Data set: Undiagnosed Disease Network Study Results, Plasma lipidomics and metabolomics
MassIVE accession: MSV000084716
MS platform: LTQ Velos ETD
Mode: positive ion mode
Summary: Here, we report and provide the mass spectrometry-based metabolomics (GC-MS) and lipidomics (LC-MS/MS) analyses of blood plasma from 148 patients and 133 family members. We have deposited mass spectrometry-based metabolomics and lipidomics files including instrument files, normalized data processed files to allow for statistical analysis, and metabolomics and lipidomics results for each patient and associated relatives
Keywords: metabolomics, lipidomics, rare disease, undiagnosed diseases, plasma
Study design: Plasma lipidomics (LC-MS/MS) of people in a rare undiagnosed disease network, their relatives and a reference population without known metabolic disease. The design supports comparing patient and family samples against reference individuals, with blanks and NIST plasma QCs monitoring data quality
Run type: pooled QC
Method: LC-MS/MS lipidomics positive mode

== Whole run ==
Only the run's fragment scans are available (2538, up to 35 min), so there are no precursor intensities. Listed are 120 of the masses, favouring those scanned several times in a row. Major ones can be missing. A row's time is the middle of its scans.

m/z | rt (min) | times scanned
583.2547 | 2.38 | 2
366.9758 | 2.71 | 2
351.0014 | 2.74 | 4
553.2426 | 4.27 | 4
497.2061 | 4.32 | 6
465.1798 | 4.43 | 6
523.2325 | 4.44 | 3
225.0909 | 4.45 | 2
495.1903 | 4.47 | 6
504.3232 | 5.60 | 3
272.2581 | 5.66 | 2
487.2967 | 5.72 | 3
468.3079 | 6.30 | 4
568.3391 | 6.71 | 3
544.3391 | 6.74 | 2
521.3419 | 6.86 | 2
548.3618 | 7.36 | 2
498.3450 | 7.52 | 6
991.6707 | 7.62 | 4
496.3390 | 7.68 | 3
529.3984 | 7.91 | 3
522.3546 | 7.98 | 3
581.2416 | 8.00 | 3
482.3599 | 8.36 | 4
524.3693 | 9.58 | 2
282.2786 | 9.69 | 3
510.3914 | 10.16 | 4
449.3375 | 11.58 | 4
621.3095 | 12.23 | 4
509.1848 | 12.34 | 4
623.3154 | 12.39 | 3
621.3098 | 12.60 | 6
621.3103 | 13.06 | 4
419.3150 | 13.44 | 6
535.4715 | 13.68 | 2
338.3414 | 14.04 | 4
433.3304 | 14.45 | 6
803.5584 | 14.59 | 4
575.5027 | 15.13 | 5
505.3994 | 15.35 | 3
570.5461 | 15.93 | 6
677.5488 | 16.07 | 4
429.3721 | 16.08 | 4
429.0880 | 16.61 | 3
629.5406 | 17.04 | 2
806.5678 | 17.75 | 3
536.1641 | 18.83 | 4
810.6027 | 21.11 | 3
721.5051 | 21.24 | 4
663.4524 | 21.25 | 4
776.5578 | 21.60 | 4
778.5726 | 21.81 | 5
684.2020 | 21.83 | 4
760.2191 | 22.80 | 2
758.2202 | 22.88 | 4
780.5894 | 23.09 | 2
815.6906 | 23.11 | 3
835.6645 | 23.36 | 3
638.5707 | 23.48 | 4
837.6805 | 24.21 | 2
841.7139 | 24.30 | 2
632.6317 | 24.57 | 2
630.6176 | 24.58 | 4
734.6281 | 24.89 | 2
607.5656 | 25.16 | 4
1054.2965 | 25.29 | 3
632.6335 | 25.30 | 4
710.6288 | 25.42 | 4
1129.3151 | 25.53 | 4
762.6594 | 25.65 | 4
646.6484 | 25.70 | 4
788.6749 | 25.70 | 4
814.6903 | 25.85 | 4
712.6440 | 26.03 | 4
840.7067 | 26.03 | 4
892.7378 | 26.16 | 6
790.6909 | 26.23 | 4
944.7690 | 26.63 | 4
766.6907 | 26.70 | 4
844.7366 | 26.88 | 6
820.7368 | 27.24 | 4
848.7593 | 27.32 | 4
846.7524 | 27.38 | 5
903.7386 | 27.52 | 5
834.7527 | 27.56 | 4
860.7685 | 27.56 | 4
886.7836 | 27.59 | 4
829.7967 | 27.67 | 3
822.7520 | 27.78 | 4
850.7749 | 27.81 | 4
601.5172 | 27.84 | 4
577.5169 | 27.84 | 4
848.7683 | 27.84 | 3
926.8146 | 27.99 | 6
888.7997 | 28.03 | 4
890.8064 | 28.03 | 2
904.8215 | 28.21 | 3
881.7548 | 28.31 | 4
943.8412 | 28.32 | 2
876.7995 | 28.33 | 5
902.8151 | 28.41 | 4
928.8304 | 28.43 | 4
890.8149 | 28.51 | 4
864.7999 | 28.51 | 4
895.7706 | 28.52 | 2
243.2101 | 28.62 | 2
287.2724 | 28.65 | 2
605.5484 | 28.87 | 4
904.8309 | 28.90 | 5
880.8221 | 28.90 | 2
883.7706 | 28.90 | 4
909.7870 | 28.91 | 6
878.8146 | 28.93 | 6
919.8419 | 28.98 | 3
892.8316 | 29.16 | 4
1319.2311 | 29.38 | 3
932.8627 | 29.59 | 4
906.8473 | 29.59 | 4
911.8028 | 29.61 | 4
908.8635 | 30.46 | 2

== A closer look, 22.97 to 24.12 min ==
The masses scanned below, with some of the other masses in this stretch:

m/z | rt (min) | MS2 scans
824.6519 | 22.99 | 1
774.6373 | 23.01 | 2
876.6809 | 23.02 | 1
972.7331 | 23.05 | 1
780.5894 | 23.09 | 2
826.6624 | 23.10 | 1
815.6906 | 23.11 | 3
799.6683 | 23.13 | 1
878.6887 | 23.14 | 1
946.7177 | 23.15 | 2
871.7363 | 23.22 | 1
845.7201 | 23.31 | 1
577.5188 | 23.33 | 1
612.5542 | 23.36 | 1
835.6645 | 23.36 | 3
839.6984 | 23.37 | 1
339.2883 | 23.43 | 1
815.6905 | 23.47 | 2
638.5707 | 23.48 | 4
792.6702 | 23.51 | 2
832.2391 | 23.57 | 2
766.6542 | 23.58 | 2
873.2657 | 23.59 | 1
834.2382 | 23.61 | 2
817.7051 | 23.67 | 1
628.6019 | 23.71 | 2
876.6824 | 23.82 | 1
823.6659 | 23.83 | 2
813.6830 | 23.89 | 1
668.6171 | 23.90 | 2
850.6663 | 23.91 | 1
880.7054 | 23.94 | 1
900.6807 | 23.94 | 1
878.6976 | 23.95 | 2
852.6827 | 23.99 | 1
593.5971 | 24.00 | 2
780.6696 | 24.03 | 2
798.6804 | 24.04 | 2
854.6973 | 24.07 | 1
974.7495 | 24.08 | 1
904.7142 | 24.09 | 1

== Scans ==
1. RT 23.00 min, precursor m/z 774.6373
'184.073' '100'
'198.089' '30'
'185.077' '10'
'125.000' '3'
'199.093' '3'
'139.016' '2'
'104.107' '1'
ether phosphatidylcholine; PC O-36:1; C44H88NO7P; [M+H]+.
Annotated peaks: 198.089: C6H17NO4P+ | 184.073: C5H15NO4P+

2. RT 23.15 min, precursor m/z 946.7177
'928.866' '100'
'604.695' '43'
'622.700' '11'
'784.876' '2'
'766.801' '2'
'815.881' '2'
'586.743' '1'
Best ion formula, uncertain: C52H100NO13+. This scan alone may not settle the call. Much of the strong signal is not assigned to this ion.

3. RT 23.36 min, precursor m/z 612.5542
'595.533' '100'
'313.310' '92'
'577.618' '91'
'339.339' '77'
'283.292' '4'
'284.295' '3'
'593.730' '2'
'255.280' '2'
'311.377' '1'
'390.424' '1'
The ion is C37H74NO5+. This scan alone may not settle the call.

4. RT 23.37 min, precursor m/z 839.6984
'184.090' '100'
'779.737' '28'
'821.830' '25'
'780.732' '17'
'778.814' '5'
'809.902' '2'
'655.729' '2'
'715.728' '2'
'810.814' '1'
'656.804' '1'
The ion is C49H96N2O6P+. This scan alone may not settle the call.

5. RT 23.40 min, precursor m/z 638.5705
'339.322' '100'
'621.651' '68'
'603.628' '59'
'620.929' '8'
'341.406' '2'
Best ion formula, uncertain: C39H76NO5+. This scan alone may not settle the call. Much of the strong signal is not assigned to this ion.

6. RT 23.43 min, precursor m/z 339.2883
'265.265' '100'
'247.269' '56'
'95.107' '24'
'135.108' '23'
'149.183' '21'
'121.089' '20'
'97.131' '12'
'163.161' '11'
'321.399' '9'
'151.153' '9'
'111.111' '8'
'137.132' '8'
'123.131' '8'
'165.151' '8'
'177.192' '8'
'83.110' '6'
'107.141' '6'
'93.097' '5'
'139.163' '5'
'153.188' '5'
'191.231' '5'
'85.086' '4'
Best ion formula, uncertain: C21H39O3+. This scan alone may not settle the call.

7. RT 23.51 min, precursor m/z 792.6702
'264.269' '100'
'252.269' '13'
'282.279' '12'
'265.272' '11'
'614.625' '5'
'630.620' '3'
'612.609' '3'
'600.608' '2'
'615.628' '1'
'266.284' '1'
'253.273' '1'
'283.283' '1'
Likely the lipid HexCer 42:2;O2 (C48H91NO8, [M+H-H2O]+). (p = 0.82).
Annotated peaks: 614.625: C42H80NO+ | 282.279: C18H36NO+ | 264.269: C18H34N+ | 252.269: C17H34N+

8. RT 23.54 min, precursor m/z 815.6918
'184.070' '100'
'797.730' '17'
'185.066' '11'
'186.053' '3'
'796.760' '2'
Best ion formula, uncertain: C47H94N2O6P+. What was isolated is the M+2 isotope of that ion.

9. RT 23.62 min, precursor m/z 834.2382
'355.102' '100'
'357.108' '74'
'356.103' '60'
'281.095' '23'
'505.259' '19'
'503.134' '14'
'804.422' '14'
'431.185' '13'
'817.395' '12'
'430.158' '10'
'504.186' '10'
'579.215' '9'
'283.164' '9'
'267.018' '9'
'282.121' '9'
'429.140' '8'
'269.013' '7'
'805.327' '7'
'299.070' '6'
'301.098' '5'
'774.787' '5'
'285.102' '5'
Likely siloxane background ion. This scan alone may not settle the call. (p = 0.93)

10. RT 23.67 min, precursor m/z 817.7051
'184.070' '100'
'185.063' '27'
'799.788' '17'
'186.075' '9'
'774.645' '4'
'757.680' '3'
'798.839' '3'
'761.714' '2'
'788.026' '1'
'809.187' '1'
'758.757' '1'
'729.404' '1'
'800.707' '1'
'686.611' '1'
Best ion formula, uncertain: C47H96N2O6P+. What was isolated is the M+2 isotope of that ion.

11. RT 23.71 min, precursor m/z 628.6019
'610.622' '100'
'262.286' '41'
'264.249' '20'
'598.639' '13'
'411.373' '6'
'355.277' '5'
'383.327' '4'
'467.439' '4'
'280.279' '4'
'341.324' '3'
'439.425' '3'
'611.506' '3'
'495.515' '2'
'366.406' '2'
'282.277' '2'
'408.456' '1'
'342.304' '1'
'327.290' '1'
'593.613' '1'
The ion is C42H78NO2+. This scan alone may not settle the call. Much of the strong signal is not assigned to this ion.

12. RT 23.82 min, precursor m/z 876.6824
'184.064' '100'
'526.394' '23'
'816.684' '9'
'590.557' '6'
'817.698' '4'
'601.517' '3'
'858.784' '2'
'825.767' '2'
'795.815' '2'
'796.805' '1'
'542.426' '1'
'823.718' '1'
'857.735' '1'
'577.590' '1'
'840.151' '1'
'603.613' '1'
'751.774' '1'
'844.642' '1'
Best ion formula, uncertain: C52H95NO7P+. This scan alone may not settle the call. (p = 0.79)

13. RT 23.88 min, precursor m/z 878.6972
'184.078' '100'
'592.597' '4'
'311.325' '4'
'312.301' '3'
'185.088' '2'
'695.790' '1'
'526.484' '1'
Best ion formula, uncertain: C52H97NO7P+. Much of the strong signal is not assigned to this ion.

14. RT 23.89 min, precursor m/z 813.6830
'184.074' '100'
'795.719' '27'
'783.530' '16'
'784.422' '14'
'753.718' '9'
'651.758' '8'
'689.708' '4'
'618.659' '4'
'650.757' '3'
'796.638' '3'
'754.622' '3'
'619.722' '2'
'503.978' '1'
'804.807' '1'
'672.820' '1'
Fragments are those of a sphingomyelin. Mass fits SM 42:2;O2, C47H93N2O6P, as [M+H]+.
Annotated peaks: 184.074: C5H15NO4P+

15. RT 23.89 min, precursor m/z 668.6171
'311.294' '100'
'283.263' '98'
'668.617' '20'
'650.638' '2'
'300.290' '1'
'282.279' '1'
Best ion formula, uncertain: C41H82NO5+.
Annotated peaks: 668.617: C41H82NO5+ (precursor) | 311.294: C20H39O2+ | 283.263: C18H35O2+

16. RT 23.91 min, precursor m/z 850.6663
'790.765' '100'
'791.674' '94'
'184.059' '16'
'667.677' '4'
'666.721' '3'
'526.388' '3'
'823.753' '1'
Best ion formula, uncertain: C50H93NO7P+. This scan alone may not settle the call.

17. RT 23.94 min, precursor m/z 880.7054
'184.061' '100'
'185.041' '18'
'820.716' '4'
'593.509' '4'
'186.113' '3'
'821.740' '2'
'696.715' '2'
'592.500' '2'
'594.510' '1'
A weak lead: PC O-44:5, C52H96NO7P, [M+H]+. What was isolated is the M+2 isotope of that ion. (p = 0.69)

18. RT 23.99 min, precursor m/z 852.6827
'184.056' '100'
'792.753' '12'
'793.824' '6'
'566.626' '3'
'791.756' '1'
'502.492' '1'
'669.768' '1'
Best ion formula, uncertain: C50H95NO7P+. This scan alone may not settle the call. Much of the strong signal is not assigned to this ion.

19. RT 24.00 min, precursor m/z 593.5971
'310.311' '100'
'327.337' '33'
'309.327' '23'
[M+H]+ of C38H76N2O2; probably CCCCCCCCCCCCCCCCCC(=O)NCCNC(=O)CCCCCCCCCCCCCCCCC or a near isomer. (p = 0.75). Likely class: Fatty Acyls.
Annotated peaks: 327.337: C20H43N2O+ | 310.311: C20H40NO+ | 309.327: C20H41N2+

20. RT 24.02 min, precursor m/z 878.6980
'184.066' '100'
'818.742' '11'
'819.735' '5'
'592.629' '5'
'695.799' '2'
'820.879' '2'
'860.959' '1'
Best ion formula, uncertain: C52H97NO7P+. This scan alone may not settle the call. (p = 0.75)

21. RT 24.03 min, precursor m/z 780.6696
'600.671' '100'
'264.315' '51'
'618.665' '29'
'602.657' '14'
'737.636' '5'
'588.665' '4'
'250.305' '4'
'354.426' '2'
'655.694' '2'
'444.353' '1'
The ion is C47H90NO7+. This scan alone may not settle the call.

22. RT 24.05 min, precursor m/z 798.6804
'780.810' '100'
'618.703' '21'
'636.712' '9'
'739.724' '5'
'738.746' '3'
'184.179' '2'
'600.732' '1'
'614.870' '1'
The ion is C47H92NO8+. This scan alone may not settle the call. Much of the strong signal is not assigned to this ion.

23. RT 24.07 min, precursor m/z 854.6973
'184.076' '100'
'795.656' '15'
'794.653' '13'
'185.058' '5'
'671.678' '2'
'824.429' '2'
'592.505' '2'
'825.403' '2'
Likely the lipid PC O-42:3 (C50H96NO7P, [M+H]+). (p = 0.81).
Annotated peaks: 794.653: C48H91O6P+• | 185.058: C5H14O5P+ | 184.076: C12H10NO+

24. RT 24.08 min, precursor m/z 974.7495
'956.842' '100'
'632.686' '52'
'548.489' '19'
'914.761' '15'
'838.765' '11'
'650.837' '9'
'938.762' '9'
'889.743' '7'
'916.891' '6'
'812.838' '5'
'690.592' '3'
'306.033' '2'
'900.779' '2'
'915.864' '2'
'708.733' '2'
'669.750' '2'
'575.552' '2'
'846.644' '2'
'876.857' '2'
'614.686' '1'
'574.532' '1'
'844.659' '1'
Best ion formula, uncertain: C54H104NO13+. This scan alone may not settle the call.

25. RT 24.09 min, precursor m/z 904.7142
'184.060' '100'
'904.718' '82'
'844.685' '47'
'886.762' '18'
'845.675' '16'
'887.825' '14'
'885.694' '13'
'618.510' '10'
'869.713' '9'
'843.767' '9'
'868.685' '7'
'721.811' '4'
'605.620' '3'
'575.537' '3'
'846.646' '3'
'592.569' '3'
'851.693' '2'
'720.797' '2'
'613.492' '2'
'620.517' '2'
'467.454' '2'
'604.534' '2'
Likely the lipid PC O-46:6 (C54H98NO7P, [M+H]+). This scan alone may not settle the call. (p = 0.75).
Annotated peaks: 904.718: C54H99NO7P+ (precursor) | 885.694: C54H96NO6P+• | 845.675: C52H94O6P+ | 184.060: C8H10NO4+

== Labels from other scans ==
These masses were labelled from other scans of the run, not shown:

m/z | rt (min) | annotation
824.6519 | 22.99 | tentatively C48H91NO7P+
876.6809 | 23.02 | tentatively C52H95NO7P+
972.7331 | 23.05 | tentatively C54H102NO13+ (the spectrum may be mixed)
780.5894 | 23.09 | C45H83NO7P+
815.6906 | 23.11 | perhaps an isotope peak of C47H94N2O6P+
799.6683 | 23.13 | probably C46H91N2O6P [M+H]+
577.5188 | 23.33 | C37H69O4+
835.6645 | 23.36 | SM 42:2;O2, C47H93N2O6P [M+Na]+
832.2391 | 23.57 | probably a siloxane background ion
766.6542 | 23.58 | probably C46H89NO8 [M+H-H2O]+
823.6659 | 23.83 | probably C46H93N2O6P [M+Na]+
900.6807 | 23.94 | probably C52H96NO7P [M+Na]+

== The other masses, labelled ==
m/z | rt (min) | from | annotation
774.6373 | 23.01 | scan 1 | PC O-36:1, C44H88NO7P [M+H]+
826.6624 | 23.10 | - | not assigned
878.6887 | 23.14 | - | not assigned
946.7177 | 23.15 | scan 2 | tentatively C52H100NO13+ (the spectrum may be mixed)
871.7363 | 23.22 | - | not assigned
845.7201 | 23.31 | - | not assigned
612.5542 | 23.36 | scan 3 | probably C37H74NO5+
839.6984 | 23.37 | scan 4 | probably C49H96N2O6P+
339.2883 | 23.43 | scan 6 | tentatively C21H39O3+
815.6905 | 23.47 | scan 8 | perhaps an isotope peak of C47H94N2O6P+
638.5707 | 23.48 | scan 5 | tentatively C39H76NO5+ (the spectrum may be mixed)
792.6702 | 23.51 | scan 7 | likely HexCer 42:2;O2, C48H91NO8 [M+H-H2O]+
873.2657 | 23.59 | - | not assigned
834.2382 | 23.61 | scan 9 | probably a siloxane background ion
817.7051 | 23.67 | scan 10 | perhaps an isotope peak of C47H96N2O6P+
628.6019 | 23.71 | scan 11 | probably C42H78NO2+ (the spectrum may be mixed)
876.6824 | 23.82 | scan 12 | tentatively C52H95NO7P+
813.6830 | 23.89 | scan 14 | SM 42:2;O2, C47H93N2O6P [M+H]+
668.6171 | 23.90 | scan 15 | tentatively C41H82NO5+
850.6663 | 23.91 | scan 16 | tentatively C50H93NO7P+
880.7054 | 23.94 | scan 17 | perhaps an isotope peak of C52H97NO7P+
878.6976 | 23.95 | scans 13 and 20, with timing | probably [M+H]+ of the molecule that gives 900.6807 (C52H96NO7P)
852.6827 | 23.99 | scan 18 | tentatively C50H95NO7P+ (the spectrum may be mixed)
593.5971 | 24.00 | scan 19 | likely CCCCCCCCCCCCCCCCCC(=O)NCCNC(=O)CCCCCCCCCCCCCCCCC or an isomer, C38H76N2O2 [M+H]+, usually a lab contaminant
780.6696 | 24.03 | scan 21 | probably C47H90NO7+
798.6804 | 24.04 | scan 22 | probably C47H92NO8+ (the spectrum may be mixed)
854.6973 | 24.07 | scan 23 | likely PC O-42:3, C50H96NO7P [M+H]+
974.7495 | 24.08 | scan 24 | tentatively C54H104NO13+
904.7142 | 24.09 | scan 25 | likely PC O-46:6, C54H98NO7P [M+H]+

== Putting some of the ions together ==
- At 23.94 min, 2 masses probably come from one molecule, C52H96NO7P: 900.6807 [M+Na]+ and 878.6976 [M+H]+.